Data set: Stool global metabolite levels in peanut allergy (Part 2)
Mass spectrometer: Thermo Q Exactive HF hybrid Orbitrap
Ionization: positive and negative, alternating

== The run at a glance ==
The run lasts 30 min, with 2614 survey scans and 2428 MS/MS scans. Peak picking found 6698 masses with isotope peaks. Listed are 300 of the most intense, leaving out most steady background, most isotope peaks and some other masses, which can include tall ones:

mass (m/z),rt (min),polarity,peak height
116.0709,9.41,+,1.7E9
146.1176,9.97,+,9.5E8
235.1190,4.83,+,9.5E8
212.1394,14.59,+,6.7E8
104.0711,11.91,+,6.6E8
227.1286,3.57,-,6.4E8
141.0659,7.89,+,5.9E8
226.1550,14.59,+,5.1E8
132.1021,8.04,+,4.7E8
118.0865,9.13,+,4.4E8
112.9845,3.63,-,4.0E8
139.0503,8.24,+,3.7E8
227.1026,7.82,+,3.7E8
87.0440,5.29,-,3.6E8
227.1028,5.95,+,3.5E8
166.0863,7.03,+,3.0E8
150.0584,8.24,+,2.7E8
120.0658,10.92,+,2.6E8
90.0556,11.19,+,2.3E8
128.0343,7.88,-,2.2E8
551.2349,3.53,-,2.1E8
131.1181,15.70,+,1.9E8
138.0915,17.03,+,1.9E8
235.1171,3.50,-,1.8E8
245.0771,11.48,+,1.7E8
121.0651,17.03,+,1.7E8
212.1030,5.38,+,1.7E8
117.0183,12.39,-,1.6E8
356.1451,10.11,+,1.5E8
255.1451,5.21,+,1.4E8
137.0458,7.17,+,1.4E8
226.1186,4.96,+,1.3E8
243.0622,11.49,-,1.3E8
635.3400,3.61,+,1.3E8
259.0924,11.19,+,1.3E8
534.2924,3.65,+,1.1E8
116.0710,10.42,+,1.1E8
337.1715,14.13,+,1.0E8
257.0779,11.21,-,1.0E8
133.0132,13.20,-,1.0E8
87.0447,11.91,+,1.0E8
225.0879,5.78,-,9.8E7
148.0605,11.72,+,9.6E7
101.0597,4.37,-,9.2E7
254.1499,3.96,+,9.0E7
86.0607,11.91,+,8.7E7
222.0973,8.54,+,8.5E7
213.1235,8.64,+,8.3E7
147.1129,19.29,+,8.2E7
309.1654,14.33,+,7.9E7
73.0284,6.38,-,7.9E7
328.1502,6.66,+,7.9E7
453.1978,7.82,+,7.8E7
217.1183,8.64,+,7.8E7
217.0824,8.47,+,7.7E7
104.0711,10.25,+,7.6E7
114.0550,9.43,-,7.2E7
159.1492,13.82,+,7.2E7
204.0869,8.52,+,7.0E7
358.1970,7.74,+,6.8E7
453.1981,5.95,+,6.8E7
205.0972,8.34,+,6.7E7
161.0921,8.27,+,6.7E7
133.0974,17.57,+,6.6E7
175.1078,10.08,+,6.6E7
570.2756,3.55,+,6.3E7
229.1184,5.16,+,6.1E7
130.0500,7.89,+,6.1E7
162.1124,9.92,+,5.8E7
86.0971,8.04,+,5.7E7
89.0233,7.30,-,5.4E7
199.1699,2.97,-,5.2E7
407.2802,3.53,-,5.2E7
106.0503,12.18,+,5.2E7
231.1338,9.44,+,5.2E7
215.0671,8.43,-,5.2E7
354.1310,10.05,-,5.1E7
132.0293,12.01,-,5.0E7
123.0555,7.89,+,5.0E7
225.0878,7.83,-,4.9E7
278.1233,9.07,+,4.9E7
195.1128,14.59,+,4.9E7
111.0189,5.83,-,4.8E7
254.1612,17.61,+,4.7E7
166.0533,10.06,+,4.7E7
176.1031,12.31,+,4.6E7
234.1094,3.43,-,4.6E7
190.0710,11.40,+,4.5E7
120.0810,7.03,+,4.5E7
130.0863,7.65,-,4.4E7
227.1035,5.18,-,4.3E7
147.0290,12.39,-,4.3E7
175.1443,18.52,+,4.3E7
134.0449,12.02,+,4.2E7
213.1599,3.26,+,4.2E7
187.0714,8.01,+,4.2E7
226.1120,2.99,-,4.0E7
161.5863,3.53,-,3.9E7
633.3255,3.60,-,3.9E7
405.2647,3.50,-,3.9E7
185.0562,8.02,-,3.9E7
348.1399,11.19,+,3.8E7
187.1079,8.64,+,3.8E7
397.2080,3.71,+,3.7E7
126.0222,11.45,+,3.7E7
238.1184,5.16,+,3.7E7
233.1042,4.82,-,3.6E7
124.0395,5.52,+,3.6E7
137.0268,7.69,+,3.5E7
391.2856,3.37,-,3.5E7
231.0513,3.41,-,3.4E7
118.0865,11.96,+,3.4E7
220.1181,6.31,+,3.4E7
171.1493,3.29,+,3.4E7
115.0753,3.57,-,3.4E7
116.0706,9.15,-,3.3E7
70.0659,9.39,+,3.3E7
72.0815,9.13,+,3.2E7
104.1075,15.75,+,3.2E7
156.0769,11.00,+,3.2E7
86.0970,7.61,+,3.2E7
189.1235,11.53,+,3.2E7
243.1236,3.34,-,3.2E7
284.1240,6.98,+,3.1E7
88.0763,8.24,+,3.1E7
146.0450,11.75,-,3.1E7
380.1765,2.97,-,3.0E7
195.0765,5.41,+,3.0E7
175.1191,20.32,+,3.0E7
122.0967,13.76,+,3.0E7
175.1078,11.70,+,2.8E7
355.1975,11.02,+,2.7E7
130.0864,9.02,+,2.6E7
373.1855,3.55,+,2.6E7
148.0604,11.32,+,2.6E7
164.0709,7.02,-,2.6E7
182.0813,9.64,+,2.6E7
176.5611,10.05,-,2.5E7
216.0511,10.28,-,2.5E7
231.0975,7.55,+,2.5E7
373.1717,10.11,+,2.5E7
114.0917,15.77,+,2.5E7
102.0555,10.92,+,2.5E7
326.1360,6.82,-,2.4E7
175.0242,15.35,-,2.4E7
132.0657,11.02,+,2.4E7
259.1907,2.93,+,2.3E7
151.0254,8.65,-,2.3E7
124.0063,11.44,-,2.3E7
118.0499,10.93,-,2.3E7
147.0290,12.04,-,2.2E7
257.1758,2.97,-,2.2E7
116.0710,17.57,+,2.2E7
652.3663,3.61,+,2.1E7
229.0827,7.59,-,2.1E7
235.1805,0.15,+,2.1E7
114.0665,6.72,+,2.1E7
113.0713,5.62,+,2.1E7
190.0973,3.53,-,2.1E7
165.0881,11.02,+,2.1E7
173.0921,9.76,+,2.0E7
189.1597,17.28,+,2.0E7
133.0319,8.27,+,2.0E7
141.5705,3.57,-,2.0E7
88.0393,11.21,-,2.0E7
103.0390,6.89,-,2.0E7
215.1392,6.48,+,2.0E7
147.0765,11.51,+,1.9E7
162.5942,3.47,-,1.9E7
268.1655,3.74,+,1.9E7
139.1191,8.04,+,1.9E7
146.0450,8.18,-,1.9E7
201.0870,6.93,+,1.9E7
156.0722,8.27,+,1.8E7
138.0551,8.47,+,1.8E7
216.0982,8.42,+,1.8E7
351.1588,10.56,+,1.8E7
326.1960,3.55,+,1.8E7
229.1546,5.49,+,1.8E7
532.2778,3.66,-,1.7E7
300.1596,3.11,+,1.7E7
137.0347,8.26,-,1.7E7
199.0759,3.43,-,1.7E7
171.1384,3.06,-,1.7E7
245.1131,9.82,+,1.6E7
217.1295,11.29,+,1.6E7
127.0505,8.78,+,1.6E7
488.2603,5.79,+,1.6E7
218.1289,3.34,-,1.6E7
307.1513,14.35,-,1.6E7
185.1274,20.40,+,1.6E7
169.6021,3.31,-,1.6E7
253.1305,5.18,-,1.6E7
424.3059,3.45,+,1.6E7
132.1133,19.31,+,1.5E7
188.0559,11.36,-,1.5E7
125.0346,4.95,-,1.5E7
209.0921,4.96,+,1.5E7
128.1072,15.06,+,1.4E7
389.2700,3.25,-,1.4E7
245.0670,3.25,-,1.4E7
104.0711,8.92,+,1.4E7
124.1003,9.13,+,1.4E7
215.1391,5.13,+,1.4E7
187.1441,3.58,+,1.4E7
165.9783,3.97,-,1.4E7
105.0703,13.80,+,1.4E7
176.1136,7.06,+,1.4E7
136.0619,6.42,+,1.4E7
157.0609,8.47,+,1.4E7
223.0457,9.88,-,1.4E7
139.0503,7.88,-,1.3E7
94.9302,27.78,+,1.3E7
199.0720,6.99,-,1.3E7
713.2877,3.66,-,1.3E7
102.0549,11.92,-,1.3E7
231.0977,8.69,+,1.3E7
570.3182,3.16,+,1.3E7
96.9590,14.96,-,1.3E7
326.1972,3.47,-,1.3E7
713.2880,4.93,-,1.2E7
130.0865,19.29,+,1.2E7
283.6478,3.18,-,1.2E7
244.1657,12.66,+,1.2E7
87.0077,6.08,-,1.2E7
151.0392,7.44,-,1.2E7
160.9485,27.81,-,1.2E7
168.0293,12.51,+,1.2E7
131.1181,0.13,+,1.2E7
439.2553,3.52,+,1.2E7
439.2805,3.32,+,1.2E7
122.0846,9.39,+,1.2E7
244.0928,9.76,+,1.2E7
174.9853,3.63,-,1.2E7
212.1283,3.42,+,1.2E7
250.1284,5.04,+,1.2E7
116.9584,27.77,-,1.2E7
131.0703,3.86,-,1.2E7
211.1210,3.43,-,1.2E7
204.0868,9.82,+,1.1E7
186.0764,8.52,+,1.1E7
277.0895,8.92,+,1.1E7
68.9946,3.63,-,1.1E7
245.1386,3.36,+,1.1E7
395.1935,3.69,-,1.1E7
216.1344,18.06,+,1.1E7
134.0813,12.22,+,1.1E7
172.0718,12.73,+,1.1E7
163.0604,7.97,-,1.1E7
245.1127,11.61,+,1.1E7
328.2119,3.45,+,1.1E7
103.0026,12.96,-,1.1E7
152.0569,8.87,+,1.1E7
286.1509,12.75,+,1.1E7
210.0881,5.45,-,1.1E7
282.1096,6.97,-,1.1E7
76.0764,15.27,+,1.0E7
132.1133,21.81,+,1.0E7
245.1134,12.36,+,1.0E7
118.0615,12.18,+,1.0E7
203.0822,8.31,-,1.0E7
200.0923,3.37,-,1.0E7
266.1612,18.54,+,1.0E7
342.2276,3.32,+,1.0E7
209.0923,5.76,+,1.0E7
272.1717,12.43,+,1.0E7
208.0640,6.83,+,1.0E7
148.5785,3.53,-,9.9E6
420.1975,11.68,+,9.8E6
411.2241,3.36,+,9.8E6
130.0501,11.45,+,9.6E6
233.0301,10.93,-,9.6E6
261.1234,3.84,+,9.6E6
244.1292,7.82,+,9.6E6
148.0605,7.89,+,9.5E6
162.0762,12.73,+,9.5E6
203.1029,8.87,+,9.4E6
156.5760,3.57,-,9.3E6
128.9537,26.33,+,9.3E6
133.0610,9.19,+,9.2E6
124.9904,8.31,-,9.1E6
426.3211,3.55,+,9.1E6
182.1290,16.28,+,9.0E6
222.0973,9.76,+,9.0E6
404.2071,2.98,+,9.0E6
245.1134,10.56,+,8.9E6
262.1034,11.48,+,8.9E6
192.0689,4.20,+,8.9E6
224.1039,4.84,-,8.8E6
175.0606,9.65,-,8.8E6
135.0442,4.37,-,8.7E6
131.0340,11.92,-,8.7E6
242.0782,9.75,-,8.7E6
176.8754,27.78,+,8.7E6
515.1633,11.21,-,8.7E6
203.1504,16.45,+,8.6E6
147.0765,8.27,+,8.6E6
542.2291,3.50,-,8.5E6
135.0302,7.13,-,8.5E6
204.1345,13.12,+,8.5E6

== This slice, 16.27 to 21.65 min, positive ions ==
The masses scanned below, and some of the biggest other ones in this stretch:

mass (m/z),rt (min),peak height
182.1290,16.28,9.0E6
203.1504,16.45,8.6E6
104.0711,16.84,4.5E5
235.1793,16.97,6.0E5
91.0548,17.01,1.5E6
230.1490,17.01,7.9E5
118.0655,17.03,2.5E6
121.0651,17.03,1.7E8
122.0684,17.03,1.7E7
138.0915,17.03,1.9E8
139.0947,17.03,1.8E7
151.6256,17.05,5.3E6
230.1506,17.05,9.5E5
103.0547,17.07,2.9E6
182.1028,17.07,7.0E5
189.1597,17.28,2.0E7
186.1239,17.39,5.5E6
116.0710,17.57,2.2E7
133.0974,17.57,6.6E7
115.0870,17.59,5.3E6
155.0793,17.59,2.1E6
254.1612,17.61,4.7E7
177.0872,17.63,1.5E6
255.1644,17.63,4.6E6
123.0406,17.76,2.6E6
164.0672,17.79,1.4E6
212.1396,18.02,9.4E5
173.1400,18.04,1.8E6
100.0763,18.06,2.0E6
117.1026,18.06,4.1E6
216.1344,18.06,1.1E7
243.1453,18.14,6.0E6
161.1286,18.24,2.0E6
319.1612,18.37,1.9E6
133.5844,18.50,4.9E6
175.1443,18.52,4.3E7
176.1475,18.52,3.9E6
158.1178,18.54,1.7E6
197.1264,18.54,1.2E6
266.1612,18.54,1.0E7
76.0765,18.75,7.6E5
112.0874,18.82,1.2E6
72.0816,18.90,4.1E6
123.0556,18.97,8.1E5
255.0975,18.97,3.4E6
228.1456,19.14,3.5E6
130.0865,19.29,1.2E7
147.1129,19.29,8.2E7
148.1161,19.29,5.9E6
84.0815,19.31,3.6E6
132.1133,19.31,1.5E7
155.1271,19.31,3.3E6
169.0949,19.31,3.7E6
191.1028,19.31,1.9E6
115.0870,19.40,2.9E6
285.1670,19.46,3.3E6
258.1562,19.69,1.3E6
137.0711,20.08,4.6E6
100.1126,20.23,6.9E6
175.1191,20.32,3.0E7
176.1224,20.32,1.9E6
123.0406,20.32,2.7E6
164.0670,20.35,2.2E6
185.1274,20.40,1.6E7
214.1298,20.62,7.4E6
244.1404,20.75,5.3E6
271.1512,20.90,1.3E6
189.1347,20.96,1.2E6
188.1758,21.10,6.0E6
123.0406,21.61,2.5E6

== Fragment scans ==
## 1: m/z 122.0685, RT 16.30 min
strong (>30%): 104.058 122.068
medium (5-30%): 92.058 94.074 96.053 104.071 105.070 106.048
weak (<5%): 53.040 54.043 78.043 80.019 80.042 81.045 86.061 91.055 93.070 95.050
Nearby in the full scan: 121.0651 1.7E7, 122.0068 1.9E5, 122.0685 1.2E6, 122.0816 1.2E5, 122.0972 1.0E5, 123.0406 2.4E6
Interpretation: Ion formula probably C8H9O+. The selected precursor is its M+1 isotope peak.

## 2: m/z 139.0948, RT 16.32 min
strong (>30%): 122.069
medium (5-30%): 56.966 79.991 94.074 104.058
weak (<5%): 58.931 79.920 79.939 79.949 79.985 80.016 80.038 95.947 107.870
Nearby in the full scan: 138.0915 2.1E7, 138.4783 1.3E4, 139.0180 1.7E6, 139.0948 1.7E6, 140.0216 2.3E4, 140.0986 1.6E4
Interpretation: Ion formula C8H12NO+; adduct and structure open. The selected precursor is its M+1 isotope peak. The spectrum may be mixed.

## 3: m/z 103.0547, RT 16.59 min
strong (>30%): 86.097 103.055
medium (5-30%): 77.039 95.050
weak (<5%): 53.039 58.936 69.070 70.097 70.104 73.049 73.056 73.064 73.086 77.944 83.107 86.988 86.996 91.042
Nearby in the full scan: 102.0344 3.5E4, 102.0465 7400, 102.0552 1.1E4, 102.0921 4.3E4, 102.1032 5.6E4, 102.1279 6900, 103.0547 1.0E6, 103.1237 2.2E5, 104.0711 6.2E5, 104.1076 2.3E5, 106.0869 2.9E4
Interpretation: Low-mass fragments fit 77.039 C6H5+. Formula: undetermined. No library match.

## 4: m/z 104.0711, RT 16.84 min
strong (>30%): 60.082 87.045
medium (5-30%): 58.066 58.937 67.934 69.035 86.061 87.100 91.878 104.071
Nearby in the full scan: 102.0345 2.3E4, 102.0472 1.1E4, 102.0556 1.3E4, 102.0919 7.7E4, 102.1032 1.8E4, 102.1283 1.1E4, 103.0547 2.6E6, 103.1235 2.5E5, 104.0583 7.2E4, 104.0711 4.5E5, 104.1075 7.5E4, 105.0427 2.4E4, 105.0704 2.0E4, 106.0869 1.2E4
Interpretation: Ion formula probably C4H10NO2+. The call may need more than this one scan.
Candidates for C4H9NO2 [M+H]+, with the chance of each:
  gamma-Aminobutyric acid, NCCCC(=O)O: 0.37
  3-Aminobutanoic acid, CC(N)CC(=O)O: 0.03
  something else: 0.60
Assigned peaks:
  104.071 = C4H10NO2+ (precursor)
  87.045 = C4H7O2+ (loss of NH3)
  86.061 = C4H8NO+ (loss of H2O)
  69.035 = C4H5O+ (loss of H2O + NH3)
  60.082 = C3H10N+ (loss of CO2)
  58.066 = C3H8N+ (loss of CH2O2)

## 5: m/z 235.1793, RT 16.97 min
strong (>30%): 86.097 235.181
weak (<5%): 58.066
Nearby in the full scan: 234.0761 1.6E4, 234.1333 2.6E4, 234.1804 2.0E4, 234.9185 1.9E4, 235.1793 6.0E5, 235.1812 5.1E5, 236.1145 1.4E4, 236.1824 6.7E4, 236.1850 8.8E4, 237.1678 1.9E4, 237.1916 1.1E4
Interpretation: Likely formula C14H22N2O ([M+H]+, ion C14H23N2O+).
Assigned peaks:
  235.181 = C14H23N2O+ (precursor)
  86.097 = C5H12N+
  58.066 = C3H8N+

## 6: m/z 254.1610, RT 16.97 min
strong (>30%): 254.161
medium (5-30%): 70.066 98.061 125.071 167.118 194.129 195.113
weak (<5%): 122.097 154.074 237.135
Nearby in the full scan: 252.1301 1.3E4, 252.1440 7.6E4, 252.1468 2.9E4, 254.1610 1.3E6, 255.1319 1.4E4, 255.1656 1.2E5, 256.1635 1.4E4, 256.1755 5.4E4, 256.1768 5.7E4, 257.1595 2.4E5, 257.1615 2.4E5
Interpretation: Tentatively Verpacamide A, NC(N)=NCCCC1NC(=O)C2CCCN2C1=O or a related isomer (C11H19N5O2, [M+H]+). Likely class: Carboxylic acids and derivatives.
Candidates for C11H19N5O2 [M+H]+, with the chance of each:
  Verpacamide A, NC(N)=NCCCC1NC(=O)C2CCCN2C1=O: 0.38
  something else: 0.62
Assigned peaks:
  254.161 = C11H20N5O2+ (precursor)
  237.135 = C11H17N4O2+ (loss of NH3)
  195.113 = C10H15N2O2+ (loss of CH5N3)
  194.129 = C10H16N3O+ (loss of CH4N2O)
  167.118 = C9H15N2O+ (loss of C2H5N3O)
  125.071 = C6H9N2O+
  122.097 = C8H12N+
  98.061 = C5H8NO+
  70.066 = C4H8N+

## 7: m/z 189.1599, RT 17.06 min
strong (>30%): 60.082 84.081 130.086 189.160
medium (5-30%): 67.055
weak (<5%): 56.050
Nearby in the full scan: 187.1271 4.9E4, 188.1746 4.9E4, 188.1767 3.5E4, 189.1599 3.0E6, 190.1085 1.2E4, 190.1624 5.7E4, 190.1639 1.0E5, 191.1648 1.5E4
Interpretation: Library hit: Nepsilon,nepsilon,nepsilon-trimethyllysine; C9H20N2O2; [M+H]+; C[N+](C)(C)CCCCC(N)C(=O)[O-]. Regioisomers cannot be ruled out by MS2. Belongs to Organic acids and derivatives / Carboxylic acids and derivatives.
Assigned peaks:
  189.160 = C9H21N2O2+ (precursor)
  130.086 = C6H12NO2+ (loss of C3H9N)
  84.081 = C5H10N+
  67.055 = C5H7+
  60.082 = C3H10N+ protonated trimethylamine
  56.050 = C3H6N+

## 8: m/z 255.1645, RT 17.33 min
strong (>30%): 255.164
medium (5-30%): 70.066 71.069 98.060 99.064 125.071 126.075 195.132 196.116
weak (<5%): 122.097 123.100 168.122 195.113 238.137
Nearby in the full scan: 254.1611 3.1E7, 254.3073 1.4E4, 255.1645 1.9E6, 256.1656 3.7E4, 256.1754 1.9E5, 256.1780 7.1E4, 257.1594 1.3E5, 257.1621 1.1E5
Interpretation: Ion formula C11H20N5O2+; adduct and structure open. The selected precursor is its M+1 isotope peak.

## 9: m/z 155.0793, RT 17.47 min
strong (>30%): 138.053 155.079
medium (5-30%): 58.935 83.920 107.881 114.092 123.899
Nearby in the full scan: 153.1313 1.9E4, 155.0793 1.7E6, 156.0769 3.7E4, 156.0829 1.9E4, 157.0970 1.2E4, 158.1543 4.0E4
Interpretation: Likely formula C5H12N2O2 ([M+Na]+, ion C5H12N2NaO2+).
Candidates for C5H12N2O2 [M+Na]+, with the chance of each:
  Ornithine, NCCCC(N)C(=O)O: 0.13
  something else: 0.87
Assigned peaks:
  155.079 = C5H12N2NaO2+ (precursor)
  138.053 = C5H9NNaO2+ (loss of NH3)

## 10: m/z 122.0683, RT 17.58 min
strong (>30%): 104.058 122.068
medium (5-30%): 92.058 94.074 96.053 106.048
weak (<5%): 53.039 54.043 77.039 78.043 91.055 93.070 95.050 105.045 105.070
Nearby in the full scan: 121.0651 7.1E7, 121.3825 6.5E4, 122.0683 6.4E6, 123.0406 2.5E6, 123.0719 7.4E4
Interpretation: Ion formula C8H9O+; adduct and structure open. The selected precursor is its M+1 isotope peak.

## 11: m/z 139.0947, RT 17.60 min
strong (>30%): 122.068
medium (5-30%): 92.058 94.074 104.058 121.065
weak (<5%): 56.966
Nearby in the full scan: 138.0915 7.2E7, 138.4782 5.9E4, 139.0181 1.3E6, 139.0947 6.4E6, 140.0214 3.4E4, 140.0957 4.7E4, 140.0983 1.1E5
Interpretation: Ion formula C8H12NO+; adduct and structure open. The selected precursor is its M+1 isotope peak.

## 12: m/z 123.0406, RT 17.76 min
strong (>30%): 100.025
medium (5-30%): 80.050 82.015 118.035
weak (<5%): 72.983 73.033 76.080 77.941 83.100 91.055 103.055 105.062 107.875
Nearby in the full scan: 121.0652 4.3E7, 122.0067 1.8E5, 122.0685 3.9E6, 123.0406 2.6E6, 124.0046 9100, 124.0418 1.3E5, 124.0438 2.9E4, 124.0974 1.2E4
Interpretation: Likely magnesium adduct ion: MgC4H7N2O+.

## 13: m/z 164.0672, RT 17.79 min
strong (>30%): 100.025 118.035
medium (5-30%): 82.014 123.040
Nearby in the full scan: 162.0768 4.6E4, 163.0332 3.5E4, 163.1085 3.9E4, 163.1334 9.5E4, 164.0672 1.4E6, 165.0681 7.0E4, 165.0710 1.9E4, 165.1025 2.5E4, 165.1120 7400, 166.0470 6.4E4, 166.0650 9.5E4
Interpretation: Likely magnesium adduct ion: MgC6H10N3O+.

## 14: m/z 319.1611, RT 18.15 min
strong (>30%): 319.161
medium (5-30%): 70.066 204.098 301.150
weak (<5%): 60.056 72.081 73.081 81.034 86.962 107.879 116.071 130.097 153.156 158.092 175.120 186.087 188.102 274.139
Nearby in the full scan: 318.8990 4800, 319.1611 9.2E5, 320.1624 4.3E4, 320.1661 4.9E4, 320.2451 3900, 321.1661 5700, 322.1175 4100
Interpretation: Likely formula C12H22N4O6 ([M+H]+, ion C12H23N4O6+). Likely class: Carboxylic acids and derivatives.
Candidates for C12H22N4O6 [M+H]+, with the chance of each:
  Imidazolone A, NC(CCCN=C1NC(=O)C(CC(O)C(O)CO)N1)C(=O)O: 0.12
  NC1=NC(CC(O)C(O)CO)C(=O)N1CCCC(N)C(=O)O: 0.10
  NC(CCCN=C1NC(C(=O)O)CC(C(O)CO)N1)C(=O)O (in silico): 0.03
  NC(CCCN=C1NCC(C(=O)C(O)C(O)CO)N1)C(=O)O (in silico): 0.03
  something else: 0.72
Assigned peaks:
  319.161 = C12H23N4O6+ (precursor)
  301.150 = C12H21N4O5+ (loss of H2O)
  274.139 = C11H20N3O5+ (loss of CH3NO)
  204.098 = C7H14N3O4+
  186.087 = C7H12N3O3+
  175.120 = C6H15N4O2+
  116.071 = C5H10NO2+
  70.066 = C4H8N+

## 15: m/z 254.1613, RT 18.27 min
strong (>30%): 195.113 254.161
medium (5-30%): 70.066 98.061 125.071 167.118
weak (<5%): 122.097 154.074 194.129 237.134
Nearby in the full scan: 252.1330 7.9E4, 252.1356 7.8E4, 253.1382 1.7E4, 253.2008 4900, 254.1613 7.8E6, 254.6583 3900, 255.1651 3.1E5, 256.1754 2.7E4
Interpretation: Tentatively Verpacamide A, NC(N)=NCCCC1NC(=O)C2CCCN2C1=O or a related isomer (C11H19N5O2, [M+H]+). Likely class: Carboxylic acids and derivatives.
Candidates for C11H19N5O2 [M+H]+, with the chance of each:
  Verpacamide A, NC(N)=NCCCC1NC(=O)C2CCCN2C1=O: 0.38
  something else: 0.62
Assigned peaks:
  254.161 = C11H20N5O2+ (precursor)
  237.134 = C11H17N4O2+ (loss of NH3)
  195.113 = C10H15N2O2+ (loss of CH5N3)
  194.129 = C10H16N3O+ (loss of CH4N2O)
  167.118 = C9H15N2O+ (loss of C2H5N3O)
  125.071 = C6H9N2O+
  122.097 = C8H12N+
  98.061 = C5H8NO+
  70.066 = C4H8N+

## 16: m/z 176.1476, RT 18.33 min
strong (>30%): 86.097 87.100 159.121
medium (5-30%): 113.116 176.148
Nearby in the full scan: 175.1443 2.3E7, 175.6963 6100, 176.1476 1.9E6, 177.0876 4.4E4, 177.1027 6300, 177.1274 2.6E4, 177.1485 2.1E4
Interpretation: Ion formula C8H19N2O2+; adduct and structure open. The selected precursor is its M+1 isotope peak.

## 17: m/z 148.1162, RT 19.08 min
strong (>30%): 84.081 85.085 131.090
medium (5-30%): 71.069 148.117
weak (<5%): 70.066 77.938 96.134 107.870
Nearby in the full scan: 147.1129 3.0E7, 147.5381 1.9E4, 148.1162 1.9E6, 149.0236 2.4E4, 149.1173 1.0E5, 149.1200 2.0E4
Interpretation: Mass differences fit NH3 to 131.090. Formula: undetermined. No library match.

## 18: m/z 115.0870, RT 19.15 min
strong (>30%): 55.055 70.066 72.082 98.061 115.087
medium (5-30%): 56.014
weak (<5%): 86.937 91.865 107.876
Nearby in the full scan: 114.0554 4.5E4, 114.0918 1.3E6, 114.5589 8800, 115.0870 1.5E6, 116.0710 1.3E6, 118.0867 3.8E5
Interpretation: Likely formula C5H10N2O ([M+H]+, ion C5H11N2O+).
Candidates for C5H10N2O [M+H]+, with the chance of each:
  pyrrolidine-1-carboxamide, NC(=O)N1CCCC1: 0.43
  1,3-diazepan-2-one, O=C1NCCCCN1: 0.04
  something else: 0.53
Assigned peaks:
  115.087 = C5H11N2O+ (precursor)
  98.061 = C5H8NO+ (loss of NH3)
  72.082 = C4H10N+ (loss of HNCO)
  70.066 = C4H8N+ (loss of CH3NO)
  56.014 = C2H2NO+ (loss of C3H9N)
  55.055 = C4H7+ (loss of CH4N2O)

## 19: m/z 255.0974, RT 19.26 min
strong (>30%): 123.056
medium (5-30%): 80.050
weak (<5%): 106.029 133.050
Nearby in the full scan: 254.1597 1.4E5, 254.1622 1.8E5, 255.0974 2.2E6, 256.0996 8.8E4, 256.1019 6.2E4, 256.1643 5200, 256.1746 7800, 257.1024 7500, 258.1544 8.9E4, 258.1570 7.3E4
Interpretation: [M]+ of C11H15N2O5: Nicotinamide riboside, NC(=O)c1ccc[n+](C2OC(CO)C(O)C2O)c1. Likely class: Organooxygen compounds.
Candidates for C11H15N2O5 [M]+, with the chance of each:
  Nicotinamide riboside, NC(=O)c1ccc[n+](C2OC(CO)C(O)C2O)c1: 0.94
  something else: 0.06
Assigned peaks:
  133.050 = C5H9O4+ from *C1OC(CO)C(O)C1O
  123.056 = C6H7N2O+
  106.029 = C6H4NO+
  80.050 = C5H6N+

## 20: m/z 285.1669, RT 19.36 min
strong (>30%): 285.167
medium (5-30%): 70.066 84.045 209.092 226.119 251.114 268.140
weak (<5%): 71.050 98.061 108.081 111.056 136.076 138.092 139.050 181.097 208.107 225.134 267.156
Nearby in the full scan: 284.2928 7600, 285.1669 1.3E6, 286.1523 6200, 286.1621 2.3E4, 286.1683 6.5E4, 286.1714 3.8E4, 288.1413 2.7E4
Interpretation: Likely formula C11H20N6O3 ([M+H]+, ion C11H21N6O3+). Likely class: Carboxylic acids and derivatives.
Candidates for C11H20N6O3 [M+H]+, with the chance of each:
  N=C(N)NCCCC1NC(=O)C(CCC(N)=O)NC1=O (in silico): 0.14
  something else: 0.86
Assigned peaks:
  285.167 = C11H21N6O3+ (precursor)
  268.140 = C11H18N5O3+ (loss of NH3)
  267.156 = C11H19N6O2+ (loss of H2O)
  226.119 = C10H16N3O3+ (loss of CH5N3)
  208.107 = C10H14N3O2+ (loss of CH7N3O)
  181.097 = C9H13N2O2+
  139.050 = C6H7N2O2+
  138.092 = C8H12NO+
  136.076 = C8H10NO+
  111.056 = C5H7N2O+
  108.081 = C7H10N+
  98.061 = C5H8NO+
  84.045 = C4H6NO+
  71.050 = C4H7O+
  70.066 = C4H8N+

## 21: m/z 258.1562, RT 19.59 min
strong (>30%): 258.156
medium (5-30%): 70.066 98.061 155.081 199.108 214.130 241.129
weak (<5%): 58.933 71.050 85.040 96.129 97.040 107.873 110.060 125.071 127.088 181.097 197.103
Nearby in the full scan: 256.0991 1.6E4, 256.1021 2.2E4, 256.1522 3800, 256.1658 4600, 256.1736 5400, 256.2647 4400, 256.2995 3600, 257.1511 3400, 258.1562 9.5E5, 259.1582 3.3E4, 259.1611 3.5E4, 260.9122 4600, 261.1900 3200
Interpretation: Likely formula C10H19N5O3 ([M+H]+, ion C10H20N5O3+).
Candidates for C10H19N5O3 [M+H]+, with the chance of each:
  CC(O)C1NC(=O)C(CCCNC(=N)N)NC1=O (in silico): 0.22
  something else: 0.78
Assigned peaks:
  258.156 = C10H20N5O3+ (precursor)
  241.129 = C10H17N4O3+ (loss of NH3)
  214.130 = C8H16N5O2+ (loss of C2H4O)
  199.108 = C9H15N2O3+ (loss of CH5N3)
  197.103 = C8H13N4O2+ (loss of C2H7NO)
  181.097 = C9H13N2O2+ (loss of CH7N3O)
  155.081 = C7H11N2O2+
  127.088 = C6H11N2O+
  125.071 = C6H9N2O+
  110.060 = C6H8NO+
  98.061 = C5H8NO+
  97.040 = C4H5N2O+
  85.040 = C3H5N2O+
  71.050 = C4H7O+
  70.066 = C4H8N+

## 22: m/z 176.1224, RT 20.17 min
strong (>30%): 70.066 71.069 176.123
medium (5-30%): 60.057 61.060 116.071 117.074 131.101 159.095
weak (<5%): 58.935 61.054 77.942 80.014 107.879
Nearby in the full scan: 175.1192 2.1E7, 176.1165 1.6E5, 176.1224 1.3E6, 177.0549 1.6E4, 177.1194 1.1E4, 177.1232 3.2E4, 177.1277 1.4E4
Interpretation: Mass differences fit NH3 to 159.095, CH3NO to 131.101. Formula: undetermined. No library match.

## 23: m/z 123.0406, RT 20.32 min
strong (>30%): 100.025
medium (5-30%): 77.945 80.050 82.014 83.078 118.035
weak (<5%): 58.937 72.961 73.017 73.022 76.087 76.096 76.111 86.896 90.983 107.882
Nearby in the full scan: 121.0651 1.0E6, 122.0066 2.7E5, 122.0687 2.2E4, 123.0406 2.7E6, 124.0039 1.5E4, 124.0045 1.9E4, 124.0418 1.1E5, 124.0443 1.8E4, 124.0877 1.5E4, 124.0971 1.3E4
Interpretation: Likely magnesium adduct ion: MgC4H7N2O+.

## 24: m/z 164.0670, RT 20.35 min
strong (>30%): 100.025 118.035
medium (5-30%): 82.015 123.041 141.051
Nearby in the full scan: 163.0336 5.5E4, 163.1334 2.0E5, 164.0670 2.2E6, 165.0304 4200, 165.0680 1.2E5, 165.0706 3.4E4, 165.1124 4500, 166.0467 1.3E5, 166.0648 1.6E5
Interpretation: Likely magnesium adduct ion: MgC6H10N3O+.

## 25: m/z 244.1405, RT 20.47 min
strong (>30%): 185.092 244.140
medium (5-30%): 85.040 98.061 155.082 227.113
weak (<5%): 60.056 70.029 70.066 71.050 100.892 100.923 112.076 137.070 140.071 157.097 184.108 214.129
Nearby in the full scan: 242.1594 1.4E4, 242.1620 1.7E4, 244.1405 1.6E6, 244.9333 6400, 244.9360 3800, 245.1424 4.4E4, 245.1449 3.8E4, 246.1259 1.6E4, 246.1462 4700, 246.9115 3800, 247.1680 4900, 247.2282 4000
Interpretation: Likely formula C9H17N5O3 ([M+H]+, ion C9H18N5O3+). Likely class: Carboxylic acids and derivatives.
Assigned peaks:
  244.140 = C9H18N5O3+ (precursor)
  227.113 = C9H15N4O3+ (loss of NH3)
  185.092 = C8H13N2O3+ (loss of CH5N3)
  184.108 = C8H14N3O2+ (loss of CH4N2O)
  157.097 = C7H13N2O2+ (loss of C2H5N3O)
  155.082 = C7H11N2O2+ (loss of C2H7N3O)
  137.070 = C7H9N2O+
  112.076 = C6H10NO+
  98.061 = C5H8NO+
  85.040 = C3H5N2O+
  71.050 = C4H7O+
  70.066 = C4H8N+
  70.029 = C3H4NO+

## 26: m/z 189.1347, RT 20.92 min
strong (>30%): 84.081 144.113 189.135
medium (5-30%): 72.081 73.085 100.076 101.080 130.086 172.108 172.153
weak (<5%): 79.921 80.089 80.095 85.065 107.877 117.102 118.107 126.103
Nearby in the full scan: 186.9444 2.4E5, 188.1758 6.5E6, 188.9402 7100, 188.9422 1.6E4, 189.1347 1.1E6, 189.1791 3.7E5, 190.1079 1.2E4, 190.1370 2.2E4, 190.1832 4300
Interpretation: Ion formula C7H17N4O2+; adduct and structure open. Likely class: Carboxylic acids and derivatives.
Assigned peaks:
  189.135 = C7H17N4O2+ (precursor)
  172.108 = C7H14N3O2+ (loss of NH3)
  144.113 = C6H14N3O+ (loss of CH3NO)
  130.086 = C6H12NO2+ (loss of CH5N3)
  126.103 = C6H12N3+ (loss of CH5NO2)
  117.102 = C5H13N2O+ (loss of C2H4N2O)
  100.076 = C5H10NO+ (loss of C2H7N3O)
  85.065 = C5H9O+
  84.081 = C5H10N+
  72.081 = C4H10N+

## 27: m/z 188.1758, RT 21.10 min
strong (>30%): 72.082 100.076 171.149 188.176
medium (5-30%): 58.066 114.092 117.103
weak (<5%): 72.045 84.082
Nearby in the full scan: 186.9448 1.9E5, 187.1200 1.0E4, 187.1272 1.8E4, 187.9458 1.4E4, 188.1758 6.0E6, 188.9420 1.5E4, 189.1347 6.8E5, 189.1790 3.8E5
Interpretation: Likely N8-Acetylspermidine, CC(=O)NCCCCNCCCN or a close isomer (C9H21N3O, [M+H]+). Likely class: Carboximidic acids and derivatives.
Assigned peaks:
  188.176 = C9H22N3O+ (precursor)
  171.149 = C9H19N2O+ (loss of NH3)
  117.103 = C5H13N2O+ (loss of C4H9N)
  114.092 = C6H12NO+ (loss of C3H10N2)
  100.076 = C5H10NO+ (loss of C4H12N2)
  72.082 = C4H10N+
  58.066 = C3H8N+

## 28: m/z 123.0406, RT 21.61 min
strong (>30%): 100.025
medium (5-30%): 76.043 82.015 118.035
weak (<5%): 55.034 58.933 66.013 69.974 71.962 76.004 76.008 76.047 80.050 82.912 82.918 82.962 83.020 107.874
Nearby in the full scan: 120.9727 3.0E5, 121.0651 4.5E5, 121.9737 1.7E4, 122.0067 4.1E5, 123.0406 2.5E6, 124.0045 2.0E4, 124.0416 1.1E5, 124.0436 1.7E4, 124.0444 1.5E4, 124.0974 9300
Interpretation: Likely magnesium adduct ion: MgC4H7N2O+.

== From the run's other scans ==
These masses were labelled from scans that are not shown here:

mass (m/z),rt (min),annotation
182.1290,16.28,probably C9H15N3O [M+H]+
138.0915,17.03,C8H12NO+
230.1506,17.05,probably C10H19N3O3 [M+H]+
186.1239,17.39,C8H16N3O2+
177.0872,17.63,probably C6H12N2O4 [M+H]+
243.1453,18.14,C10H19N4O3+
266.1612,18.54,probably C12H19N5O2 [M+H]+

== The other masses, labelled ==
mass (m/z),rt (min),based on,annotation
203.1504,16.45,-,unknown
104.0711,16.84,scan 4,tentatively C4H10NO2+
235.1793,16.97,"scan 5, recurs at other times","probably C14H22N2O [M+H]+ (perhaps background, or a peak's tail)"
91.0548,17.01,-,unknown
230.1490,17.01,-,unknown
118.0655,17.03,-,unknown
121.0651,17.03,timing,probably [M+H]+ of the molecule that gives 138.0915 (C8H8O)
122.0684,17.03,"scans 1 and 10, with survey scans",probably an isotope peak of 121.0651
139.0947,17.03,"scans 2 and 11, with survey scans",probably an isotope peak of 138.0915
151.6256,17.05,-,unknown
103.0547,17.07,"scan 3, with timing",probably [M+H-H2O]+ of the molecule that gives 138.0915 (C8H8O)
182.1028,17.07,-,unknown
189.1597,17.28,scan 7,"putatively Nepsilon,nepsilon,nepsilon-trimethyllysine, C9H20N2O2 [M+H]+"
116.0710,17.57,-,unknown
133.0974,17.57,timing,probably [M+H]+ of the molecule that gives 155.0793 (C5H12N2O2)
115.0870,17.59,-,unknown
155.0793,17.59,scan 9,probably C5H12N2O2 [M+Na]+
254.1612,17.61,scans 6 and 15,"tentatively Verpacamide A or an isomer, C11H19N5O2 [M+H]+"
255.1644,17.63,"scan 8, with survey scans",probably an isotope peak of 254.1612
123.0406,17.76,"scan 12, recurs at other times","probably a magnesium adduct ion (perhaps background, or a peak's tail)"
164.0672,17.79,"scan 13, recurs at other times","probably a magnesium adduct ion (perhaps background, or a peak's tail)"
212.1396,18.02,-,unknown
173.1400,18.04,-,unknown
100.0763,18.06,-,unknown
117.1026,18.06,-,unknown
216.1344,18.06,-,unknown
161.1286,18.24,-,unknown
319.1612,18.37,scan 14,probably C12H22N4O6 [M+H]+
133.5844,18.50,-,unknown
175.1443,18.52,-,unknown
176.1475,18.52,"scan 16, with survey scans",probably an isotope peak of 175.1443
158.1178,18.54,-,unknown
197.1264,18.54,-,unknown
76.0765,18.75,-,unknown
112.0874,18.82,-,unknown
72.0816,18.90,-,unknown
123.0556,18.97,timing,probably an in-source fragment of the molecule that gives 255.0975 (Nicotinamide riboside)
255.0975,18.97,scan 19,"Nicotinamide riboside, C11H15N2O5 [M]+"
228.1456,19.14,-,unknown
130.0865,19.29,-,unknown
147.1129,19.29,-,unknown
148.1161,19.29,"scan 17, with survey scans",probably an isotope peak of 147.1129
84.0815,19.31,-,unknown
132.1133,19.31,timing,probably [M+NH4]+ of the molecule that gives 115.0870 (C5H10N2O)
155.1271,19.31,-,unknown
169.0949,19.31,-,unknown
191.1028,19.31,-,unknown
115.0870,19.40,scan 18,probably C5H10N2O [M+H]+
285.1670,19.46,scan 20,probably C11H20N6O3 [M+H]+
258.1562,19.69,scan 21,probably C10H19N5O3 [M+H]+
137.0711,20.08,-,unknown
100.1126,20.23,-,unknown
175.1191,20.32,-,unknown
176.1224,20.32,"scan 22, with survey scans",probably an isotope peak of 175.1191
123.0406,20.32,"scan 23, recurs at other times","probably a magnesium adduct ion (perhaps background, or a peak's tail)"
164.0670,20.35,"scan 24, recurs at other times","probably a magnesium adduct ion (perhaps background, or a peak's tail)"
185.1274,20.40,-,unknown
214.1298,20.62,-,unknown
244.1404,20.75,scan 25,probably C9H17N5O3 [M+H]+
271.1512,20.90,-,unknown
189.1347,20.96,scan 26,C7H17N4O2+
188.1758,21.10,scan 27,"likely N8-Acetylspermidine or an isomer, C9H21N3O [M+H]+"
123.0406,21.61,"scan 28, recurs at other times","probably a magnesium adduct ion (perhaps background, or a peak's tail)"

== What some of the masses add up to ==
- At 17.03 min, 3 masses probably come from one molecule, C8H8O: 138.0915 [M+NH4]+, 121.0651 [M+H]+ and 103.0547 [M+H-H2O]+.
- At 17.59 min, 2 masses probably come from one molecule, C5H12N2O2: 155.0793 [M+Na]+ and 133.0974 [M+H]+.
- At 18.97 min, 2 masses probably come from one molecule, Nicotinamide riboside (C11H15N2O5): 255.0975 [M]+ and 123.0556 fragment.
- At 19.40 min, 2 masses probably come from one molecule, C5H10N2O: 115.0870 [M+H]+ and 132.1133 [M+NH4]+.